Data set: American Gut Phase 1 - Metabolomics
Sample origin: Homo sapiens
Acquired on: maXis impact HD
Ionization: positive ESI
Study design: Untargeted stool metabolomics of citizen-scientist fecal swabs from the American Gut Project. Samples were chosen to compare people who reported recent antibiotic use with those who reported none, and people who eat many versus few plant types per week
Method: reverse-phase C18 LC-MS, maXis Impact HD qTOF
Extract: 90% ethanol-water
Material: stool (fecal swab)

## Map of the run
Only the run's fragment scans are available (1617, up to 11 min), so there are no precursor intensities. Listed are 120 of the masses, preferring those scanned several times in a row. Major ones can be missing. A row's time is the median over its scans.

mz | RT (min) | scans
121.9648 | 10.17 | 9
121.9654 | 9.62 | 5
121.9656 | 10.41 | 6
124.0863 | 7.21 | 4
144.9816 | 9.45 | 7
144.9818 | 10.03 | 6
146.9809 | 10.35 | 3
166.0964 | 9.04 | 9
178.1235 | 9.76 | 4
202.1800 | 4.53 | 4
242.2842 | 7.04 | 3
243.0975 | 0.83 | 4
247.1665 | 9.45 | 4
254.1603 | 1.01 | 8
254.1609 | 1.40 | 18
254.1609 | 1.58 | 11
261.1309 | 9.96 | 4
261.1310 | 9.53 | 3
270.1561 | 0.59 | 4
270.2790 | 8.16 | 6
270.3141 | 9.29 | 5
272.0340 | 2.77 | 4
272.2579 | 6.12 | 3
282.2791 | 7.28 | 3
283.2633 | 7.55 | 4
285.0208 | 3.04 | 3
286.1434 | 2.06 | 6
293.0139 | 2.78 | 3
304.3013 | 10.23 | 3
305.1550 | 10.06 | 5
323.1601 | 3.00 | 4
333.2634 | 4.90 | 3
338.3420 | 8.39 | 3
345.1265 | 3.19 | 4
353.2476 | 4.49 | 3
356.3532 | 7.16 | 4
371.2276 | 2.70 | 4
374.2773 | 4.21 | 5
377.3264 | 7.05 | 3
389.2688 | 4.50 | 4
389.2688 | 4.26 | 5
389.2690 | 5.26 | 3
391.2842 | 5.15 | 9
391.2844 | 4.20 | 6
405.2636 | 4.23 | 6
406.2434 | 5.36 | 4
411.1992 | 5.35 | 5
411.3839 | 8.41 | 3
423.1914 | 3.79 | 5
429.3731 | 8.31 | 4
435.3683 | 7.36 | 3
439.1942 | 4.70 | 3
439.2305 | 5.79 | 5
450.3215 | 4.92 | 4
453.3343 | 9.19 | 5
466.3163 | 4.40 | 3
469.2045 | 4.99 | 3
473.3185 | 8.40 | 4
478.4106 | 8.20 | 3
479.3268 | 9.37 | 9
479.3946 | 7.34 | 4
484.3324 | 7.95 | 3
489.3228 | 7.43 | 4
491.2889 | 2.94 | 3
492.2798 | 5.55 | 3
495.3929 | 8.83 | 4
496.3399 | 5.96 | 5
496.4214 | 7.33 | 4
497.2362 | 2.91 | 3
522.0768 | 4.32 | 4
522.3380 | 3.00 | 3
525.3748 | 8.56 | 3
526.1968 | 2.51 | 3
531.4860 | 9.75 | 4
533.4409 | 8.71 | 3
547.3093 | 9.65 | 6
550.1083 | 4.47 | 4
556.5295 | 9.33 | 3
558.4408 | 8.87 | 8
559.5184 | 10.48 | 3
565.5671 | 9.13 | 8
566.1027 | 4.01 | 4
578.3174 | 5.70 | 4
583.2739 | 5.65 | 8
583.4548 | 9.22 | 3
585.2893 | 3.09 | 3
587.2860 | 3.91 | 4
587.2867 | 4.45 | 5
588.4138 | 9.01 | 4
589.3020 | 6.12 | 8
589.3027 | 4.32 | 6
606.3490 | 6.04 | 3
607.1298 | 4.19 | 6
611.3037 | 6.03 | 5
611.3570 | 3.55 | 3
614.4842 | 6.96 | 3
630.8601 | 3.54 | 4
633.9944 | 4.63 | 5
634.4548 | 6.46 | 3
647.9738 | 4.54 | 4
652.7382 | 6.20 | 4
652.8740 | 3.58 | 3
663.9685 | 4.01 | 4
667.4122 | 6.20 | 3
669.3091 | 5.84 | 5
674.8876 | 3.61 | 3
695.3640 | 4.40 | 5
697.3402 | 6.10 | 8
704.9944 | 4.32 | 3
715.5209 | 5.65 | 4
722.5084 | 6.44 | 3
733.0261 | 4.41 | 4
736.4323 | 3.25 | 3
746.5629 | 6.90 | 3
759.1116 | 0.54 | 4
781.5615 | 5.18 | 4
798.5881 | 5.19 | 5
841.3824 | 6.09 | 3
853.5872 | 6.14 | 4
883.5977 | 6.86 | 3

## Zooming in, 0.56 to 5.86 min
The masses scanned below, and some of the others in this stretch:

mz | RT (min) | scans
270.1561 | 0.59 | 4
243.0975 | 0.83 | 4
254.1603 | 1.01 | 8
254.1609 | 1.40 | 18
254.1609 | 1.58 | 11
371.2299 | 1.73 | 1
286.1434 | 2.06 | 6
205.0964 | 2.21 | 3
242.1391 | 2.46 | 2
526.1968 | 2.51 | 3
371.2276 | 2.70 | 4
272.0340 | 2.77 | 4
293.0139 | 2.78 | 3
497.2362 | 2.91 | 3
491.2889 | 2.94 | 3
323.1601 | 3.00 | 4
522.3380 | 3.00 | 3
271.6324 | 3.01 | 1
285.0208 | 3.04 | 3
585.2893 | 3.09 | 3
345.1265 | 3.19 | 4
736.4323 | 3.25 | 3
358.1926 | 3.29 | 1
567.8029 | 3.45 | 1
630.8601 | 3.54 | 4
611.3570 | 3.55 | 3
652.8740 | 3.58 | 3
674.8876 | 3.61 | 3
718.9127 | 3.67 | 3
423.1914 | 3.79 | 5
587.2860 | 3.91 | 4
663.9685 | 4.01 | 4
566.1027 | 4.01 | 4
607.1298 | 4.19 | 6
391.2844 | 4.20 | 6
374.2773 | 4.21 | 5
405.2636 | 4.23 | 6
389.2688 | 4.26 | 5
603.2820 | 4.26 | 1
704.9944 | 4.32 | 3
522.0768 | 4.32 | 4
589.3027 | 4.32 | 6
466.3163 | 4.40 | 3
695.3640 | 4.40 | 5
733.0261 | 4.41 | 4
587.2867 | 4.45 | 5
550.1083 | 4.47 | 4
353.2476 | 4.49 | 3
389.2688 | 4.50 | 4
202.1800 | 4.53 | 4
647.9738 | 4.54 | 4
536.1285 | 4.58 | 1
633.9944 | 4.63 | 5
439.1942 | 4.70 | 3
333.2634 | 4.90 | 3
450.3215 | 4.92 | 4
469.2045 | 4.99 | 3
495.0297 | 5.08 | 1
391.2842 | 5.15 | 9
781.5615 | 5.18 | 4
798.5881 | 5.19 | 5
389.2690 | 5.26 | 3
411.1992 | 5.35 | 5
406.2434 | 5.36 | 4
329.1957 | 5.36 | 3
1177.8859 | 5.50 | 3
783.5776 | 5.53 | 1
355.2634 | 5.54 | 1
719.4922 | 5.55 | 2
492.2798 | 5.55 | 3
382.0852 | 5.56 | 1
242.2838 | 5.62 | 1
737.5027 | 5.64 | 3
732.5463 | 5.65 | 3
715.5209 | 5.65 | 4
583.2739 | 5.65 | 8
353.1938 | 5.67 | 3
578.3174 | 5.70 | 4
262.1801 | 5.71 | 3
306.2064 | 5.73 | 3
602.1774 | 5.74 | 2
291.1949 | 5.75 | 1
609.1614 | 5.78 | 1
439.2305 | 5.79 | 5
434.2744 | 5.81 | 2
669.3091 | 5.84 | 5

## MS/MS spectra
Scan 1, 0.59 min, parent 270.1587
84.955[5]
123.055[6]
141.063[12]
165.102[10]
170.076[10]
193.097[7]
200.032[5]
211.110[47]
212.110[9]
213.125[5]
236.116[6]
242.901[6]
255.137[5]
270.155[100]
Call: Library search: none. Tentative formulas, best first: C16H20N3O+, score 0.46.

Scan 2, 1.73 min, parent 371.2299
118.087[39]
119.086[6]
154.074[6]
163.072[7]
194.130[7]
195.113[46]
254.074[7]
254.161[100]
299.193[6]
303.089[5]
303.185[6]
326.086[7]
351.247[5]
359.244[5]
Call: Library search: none. No confident formula. Low-mass fragments fit 119.086 C9H11+, 118.087 C5H12NO2+.

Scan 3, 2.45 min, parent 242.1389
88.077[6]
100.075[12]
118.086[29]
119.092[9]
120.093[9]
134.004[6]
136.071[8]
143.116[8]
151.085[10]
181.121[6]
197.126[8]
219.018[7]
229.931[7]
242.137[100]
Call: Best ion formula, uncertain: C12H20NO4+.

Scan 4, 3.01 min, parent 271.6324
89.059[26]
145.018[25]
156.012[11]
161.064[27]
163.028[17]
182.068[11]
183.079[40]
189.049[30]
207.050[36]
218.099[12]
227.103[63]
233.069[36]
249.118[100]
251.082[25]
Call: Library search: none. No confident formula.

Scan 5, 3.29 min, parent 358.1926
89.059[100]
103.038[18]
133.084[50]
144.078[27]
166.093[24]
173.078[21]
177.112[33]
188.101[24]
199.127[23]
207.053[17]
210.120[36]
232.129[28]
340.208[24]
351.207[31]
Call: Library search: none. No confident formula. Low-mass fragments fit 103.038 C4H7O3+, 89.059 C4H9O2+.

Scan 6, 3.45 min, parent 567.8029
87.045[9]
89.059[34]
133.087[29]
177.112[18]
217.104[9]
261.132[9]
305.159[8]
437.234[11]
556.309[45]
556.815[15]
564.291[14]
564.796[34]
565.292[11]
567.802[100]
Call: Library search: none. No confident formula. Low-mass fragments fit 133.087 C6H13O3+, 89.059 C4H9O2+.

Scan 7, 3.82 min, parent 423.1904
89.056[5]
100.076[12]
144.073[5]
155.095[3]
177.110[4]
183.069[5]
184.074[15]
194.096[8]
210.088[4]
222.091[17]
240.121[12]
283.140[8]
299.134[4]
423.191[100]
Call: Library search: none. No confident formula. Low-mass fragments fit 100.076 C5H10NO+.

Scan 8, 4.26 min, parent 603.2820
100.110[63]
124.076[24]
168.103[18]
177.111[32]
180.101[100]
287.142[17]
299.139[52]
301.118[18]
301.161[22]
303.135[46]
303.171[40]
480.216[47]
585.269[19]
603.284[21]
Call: Best ion formula, uncertain: C33H39N4O7+.
Fragment ions: m/z 124.076 C7H10NO+; m/z 180.101 C10H14NO2+; m/z 287.142 C21H19O+; m/z 299.139 C17H19N2O3+; m/z 301.118 C16H17N2O4+; m/z 301.161 C13H23N3O5+•; m/z 303.135 C16H19N2O4+; m/z 303.171 C17H23N2O3+; m/z 480.216 C31H30NO4+ (loss of C2H9N3O3); m/z 585.269 C33H37N4O6+ (loss of H2O); m/z 603.284 C33H39N4O7+ precursor

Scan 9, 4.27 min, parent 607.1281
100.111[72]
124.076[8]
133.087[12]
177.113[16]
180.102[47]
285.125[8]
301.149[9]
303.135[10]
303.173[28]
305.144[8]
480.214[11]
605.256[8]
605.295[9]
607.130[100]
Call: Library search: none. No confident formula. Low-mass fragments fit 124.076 C7H10NO+, 100.111 C6H14N+.

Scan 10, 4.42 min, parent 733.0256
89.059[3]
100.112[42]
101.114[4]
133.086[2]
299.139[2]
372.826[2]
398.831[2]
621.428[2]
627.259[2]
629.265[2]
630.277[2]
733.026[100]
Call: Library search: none. No confident formula. Low-mass fragments fit 133.086 C6H13O3+, 100.112 C6H14N+, 89.059 C4H9O2+.

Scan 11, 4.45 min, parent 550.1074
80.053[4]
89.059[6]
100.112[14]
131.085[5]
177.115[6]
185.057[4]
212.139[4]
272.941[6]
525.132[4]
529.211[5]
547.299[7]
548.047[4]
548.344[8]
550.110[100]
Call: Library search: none. No confident formula. Low-mass fragments fit 131.085 C10H11+, 100.112 C6H14N+.

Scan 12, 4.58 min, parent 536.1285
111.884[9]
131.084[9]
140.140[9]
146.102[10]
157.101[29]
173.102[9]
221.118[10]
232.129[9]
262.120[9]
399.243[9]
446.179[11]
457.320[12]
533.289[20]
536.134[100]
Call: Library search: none. No confident formula. Low-mass fragments fit 173.102 C6H13N4O2+, 157.101 C12H13+, 131.084 C10H11+.

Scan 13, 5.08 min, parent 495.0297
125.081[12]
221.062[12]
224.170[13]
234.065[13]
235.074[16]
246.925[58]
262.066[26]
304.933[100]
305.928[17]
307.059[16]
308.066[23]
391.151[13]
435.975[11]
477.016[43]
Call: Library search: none. No confident formula. Low-mass fragments fit 125.081 C5H9N4+.

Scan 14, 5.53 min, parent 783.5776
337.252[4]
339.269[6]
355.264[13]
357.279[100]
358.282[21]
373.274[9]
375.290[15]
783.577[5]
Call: Tentatively CC(CCC(=O)O)C1CCC2C3C(O)CC4CC(OC(=O)CCC(C)C5CCC6C7C(O)CC8CC(O)CCC8(C)C7CC(O)C56C)CCC4(C)C3CCC12C or a related isomer (C48H78O8, [M+H]+).
Fragment ions: m/z 337.252 C24H33O+; m/z 339.269 C24H35O+; m/z 355.264 C24H35O2+; m/z 357.279 C24H37O2+; m/z 373.274 C24H37O3+; m/z 375.290 C24H39O3+; m/z 783.577 C48H79O8+ precursor
Possible structures for C48H78O8 [M+H]+ (probability): CC(CCC(=O)O)C1CCC2C3C(O)CC4CC(OC(=O)CCC(C)C5CCC6C7C(O)CC8CC(O)CCC8(C)C7CC(O)C56C)CCC4(C)C3CCC12C 0.38; CC(CCC(=O)OC1CCC2(C)C(C1)CC(O)C1C2CC(O)C2(C)C(C(C)CCC(=O)O)CCC12)C1CCC2C3CCC4CC(O)CCC4(C)C3CC(O)C12C 0.10; CC(CCC(=O)OC1CCC2(C)C(C1)CC(O)C1C2CC(O)C2(C)C(C(C)CCC(=O)O)CCC12)C1CCC2C3C(O)CC4CC(O)CCC4(C)C3CCC12C 0.07; something else 0.45

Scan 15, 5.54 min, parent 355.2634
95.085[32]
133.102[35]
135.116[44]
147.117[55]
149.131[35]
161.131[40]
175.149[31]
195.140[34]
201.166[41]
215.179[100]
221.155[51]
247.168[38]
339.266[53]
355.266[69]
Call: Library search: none. Tentative formulas, best first: C24H35O2+, score 0.90. Assuming C24H35O2+: fragments: 247.168 C16H23O2+, 215.179 C16H23+, 175.149 C13H19+, 149.131 C11H17+, 147.117 C11H15+, 135.116 C10H15+, 133.102 C10H13+, 95.085 C7H11+.

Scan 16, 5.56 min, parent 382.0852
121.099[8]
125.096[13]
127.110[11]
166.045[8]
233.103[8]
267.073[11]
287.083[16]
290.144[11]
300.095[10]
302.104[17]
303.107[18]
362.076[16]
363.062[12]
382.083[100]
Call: [M+H]+ of C17H14F3N3O2S; best candidate, uncertain: celecoxib, Cc1ccc(-c2cc(C(F)(F)F)nn2-c2ccc(S(N)(=O)=O)cc2)cc1.

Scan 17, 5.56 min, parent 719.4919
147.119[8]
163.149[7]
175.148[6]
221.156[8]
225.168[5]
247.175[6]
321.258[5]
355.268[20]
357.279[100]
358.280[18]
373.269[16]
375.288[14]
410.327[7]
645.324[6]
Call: Likely formula C18H36O6 ([2M+Na]+, ion C36H72NaO12+). Another ion of the same compound would help confirm this.
Fragment ions: m/z 175.148 C13H19+; m/z 321.258 C24H33+; m/z 357.279 C24H37O2+

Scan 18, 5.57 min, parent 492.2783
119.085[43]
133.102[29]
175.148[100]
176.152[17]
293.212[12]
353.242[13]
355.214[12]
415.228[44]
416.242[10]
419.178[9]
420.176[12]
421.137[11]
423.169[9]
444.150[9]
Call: Likely formula C23H38O10 ([M+NH4]+, ion C23H42NO10+). This scan alone may not settle the call.
Fragment ions: m/z 119.085 C9H11+; m/z 175.148 C13H19+; m/z 293.212 C18H29O3+ (loss of C5H13NO7); m/z 355.214 C22H29NO3+•; m/z 416.242 C21H36O8+•

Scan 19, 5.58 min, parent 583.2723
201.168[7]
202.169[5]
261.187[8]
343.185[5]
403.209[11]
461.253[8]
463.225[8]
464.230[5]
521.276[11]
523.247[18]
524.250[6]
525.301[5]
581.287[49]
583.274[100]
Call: Best ion formula, uncertain: C27H44NaO12+. This scan alone may not settle the call.

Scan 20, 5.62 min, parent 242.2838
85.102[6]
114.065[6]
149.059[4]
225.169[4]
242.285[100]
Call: The ion is C16H36N+.

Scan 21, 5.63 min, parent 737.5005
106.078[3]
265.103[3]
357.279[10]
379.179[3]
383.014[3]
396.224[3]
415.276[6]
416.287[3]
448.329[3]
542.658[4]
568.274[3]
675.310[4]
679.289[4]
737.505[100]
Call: The ion is C36H74NaO13+. Another ion of the same compound would help confirm this.

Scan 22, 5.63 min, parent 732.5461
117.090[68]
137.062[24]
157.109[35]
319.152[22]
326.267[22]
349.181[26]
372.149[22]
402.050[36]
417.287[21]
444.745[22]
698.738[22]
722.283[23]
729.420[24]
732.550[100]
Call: Best ion formula, uncertain: C36H78NO13+. This scan alone may not settle the call.

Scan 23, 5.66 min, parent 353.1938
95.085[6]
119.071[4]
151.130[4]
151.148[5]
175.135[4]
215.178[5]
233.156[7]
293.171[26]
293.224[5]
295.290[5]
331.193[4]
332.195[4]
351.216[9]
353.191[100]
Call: Best ion formula, uncertain: C17H30NaO6+.

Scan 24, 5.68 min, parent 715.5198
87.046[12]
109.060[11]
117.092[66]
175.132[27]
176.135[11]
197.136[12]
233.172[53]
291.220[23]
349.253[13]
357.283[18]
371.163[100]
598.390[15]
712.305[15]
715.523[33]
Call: The ion is C36H75O13+. This scan alone may not settle the call.

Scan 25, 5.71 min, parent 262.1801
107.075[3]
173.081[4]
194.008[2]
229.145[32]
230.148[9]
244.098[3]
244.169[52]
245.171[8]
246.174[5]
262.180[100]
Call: The ion is C16H24NO2+. This scan alone may not settle the call.
Fragment ions: m/z 229.145 C15H19NO+•; m/z 244.169 C16H22NO+ (loss of H2O); m/z 262.180 C16H24NO2+ precursor

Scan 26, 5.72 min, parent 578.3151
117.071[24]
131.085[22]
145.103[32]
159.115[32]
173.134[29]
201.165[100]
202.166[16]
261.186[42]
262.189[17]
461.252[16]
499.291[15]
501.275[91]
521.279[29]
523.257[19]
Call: Best ion formula, uncertain: C27H48NO12+.
Fragment ions: m/z 117.071 C9H9+; m/z 131.085 C10H11+; m/z 261.186 C17H25O2+; m/z 461.252 C26H37O7+; m/z 499.291 C26H43O9+ (loss of CH5NO3); m/z 521.279 C24H43NO11+•

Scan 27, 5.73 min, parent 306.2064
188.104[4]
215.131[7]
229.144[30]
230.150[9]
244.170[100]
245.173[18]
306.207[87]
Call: Likely formula C18H27NO3 ([M+H]+, ion C18H28NO3+). This scan alone may not settle the call.
Fragment ions: m/z 244.170 C16H22NO+ (loss of C2H6O2); m/z 306.207 C18H28NO3+ precursor
Possible structures for C18H27NO3 [M+H]+ (probability): Droxypropine, CCC(=O)C1(c2ccccc2)CCN(CCOCCO)CC1 0.38; something else 0.62

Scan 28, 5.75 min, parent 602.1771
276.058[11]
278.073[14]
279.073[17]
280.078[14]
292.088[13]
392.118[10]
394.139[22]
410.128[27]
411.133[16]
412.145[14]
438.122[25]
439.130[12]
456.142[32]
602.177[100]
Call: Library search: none. No confident formula. Losses from the precursor: C12H20O10 to 278.073.

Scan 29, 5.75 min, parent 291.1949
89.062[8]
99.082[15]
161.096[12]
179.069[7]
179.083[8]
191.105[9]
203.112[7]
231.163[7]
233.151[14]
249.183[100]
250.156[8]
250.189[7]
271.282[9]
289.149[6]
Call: Likely formula C18H26O3 ([M+H]+, ion C18H27O3+).
Fragment ions: m/z 161.096 C11H13O+ (loss of C7H14O2); m/z 179.069 C10H11O3+ (loss of C8H16); m/z 249.183 C16H25O2+ (loss of C2H2O)

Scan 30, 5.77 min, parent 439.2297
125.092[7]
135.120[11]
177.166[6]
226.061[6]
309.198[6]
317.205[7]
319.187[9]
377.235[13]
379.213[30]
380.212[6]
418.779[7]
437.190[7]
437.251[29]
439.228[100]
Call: Best ion formula, uncertain: C21H36NaO8+.

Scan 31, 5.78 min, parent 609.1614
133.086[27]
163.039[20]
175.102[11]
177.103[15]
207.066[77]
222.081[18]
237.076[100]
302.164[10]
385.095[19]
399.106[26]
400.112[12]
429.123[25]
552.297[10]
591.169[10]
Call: Best ion formula, uncertain: C31H29O13+. This scan alone may not settle the call.

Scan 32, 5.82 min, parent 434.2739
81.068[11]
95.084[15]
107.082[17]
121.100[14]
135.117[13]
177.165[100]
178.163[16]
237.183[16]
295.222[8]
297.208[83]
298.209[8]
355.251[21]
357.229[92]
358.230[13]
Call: Best ion formula, uncertain: C21H40NO8+. This scan alone may not settle the call.

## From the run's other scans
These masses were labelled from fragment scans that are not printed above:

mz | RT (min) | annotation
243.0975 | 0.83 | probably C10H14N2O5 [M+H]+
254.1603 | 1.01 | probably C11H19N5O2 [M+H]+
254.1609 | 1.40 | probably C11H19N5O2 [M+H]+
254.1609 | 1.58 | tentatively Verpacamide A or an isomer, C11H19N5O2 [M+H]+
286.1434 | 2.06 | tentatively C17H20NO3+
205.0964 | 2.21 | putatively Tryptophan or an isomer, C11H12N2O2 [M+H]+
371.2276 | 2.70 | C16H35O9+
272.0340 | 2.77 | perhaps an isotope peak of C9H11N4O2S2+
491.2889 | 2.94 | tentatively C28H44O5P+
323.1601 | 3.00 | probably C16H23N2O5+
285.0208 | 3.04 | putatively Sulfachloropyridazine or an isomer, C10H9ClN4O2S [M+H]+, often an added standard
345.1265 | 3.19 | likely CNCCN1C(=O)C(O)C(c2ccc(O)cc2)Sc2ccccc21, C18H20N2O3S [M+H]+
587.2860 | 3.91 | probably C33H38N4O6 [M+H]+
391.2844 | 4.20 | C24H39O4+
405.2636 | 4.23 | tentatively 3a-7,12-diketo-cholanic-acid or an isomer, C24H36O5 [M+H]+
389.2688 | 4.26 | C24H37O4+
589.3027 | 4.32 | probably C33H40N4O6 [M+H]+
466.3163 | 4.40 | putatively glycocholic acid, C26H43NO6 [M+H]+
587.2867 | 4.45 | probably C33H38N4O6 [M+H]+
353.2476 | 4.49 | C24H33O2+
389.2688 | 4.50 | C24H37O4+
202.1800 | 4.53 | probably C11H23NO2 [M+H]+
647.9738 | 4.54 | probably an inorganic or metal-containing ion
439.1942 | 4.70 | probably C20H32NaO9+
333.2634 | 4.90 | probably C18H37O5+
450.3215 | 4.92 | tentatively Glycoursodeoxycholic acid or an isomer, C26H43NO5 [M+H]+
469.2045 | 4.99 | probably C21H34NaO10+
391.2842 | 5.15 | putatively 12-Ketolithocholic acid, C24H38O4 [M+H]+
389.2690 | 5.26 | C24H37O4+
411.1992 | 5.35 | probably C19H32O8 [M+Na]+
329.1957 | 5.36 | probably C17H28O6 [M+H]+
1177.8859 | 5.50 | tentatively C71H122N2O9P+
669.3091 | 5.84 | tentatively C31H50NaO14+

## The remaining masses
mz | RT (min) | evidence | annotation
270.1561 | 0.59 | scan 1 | no label
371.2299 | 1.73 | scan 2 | no label
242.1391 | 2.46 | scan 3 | tentatively C12H20NO4+
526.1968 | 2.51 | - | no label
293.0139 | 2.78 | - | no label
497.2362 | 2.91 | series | likely a PEG-type polymer or detergent, one of a series with steps of C2H4O
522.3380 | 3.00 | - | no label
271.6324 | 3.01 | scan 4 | no label
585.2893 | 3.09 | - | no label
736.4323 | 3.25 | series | likely a PEG-type polymer or detergent, one of a series with steps of C2H4O
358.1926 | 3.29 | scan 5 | no label
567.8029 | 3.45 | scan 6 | no label
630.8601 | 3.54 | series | likely a PEG-type polymer or detergent, one of a series with steps of C2H4O
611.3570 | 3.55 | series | likely a PEG-type polymer or detergent, one of a series with steps of C2H4O
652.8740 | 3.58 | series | likely a PEG-type polymer or detergent, one of a series with steps of C2H4O
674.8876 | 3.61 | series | likely a PEG-type polymer or detergent, one of a series with steps of C2H4O
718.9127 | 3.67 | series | likely a PEG-type polymer or detergent, one of a series with steps of C2H4O
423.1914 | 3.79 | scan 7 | no label
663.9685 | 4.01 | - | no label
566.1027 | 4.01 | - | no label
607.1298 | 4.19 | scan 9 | no label
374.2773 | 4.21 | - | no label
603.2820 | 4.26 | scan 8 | tentatively C33H39N4O7+
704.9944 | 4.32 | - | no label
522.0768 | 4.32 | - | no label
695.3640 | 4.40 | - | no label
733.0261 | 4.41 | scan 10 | no label
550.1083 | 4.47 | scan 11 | no label
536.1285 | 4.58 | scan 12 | no label
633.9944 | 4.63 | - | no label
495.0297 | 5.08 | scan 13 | no label
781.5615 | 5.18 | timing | probably [2M+H]+ of the molecule that gives 391.2842 (putatively 12-Ketolithocholic acid)
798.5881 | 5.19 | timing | probably [2M+NH4]+ of the molecule that gives 391.2842 (putatively 12-Ketolithocholic acid)
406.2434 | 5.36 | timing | probably [M+NH4]+ of the molecule that gives 411.1992 (C19H32O8)
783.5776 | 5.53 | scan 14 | tentatively CC(CCC(=O)O)C1CCC2C3C(O)CC4CC(OC(=O)CCC(C)C5CCC6C7C(O)CC8CC(O)CCC8(C)C7CC(O)C56C)CCC4(C)C3CCC12C or an isomer, C48H78O8 [M+H]+
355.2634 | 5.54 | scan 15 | no label
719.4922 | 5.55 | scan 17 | probably C18H36O6 [2M+Na]+
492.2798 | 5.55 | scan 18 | probably C23H38O10 [M+NH4]+
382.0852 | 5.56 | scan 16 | tentatively celecoxib, C17H14F3N3O2S [M+H]+
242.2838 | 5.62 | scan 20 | probably C16H36N+
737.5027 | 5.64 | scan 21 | probably C36H74NaO13+
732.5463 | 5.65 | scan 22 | tentatively C36H78NO13+
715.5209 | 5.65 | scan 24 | probably C36H75O13+
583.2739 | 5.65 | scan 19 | tentatively C27H44NaO12+
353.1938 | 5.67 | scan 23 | tentatively C17H30NaO6+
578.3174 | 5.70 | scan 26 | tentatively C27H48NO12+
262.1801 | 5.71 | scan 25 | probably C16H24NO2+
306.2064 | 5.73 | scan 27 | probably C18H27NO3 [M+H]+
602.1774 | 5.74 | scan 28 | no label
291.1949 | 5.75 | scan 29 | probably C18H26O3 [M+H]+
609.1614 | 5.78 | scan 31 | tentatively C31H29O13+
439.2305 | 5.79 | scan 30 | tentatively C21H36NaO8+
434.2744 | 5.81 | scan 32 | tentatively C21H40NO8+

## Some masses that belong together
- At 5.15 min, 3 masses probably come from one molecule, putatively 12-Ketolithocholic acid (C24H38O4): 391.2842 [M+H]+, 781.5615 [2M+H]+ and 798.5881 [2M+NH4]+.
- At 5.35 min, 2 masses probably come from one molecule, C19H32O8: 411.1992 [M+Na]+ and 406.2434 [M+NH4]+.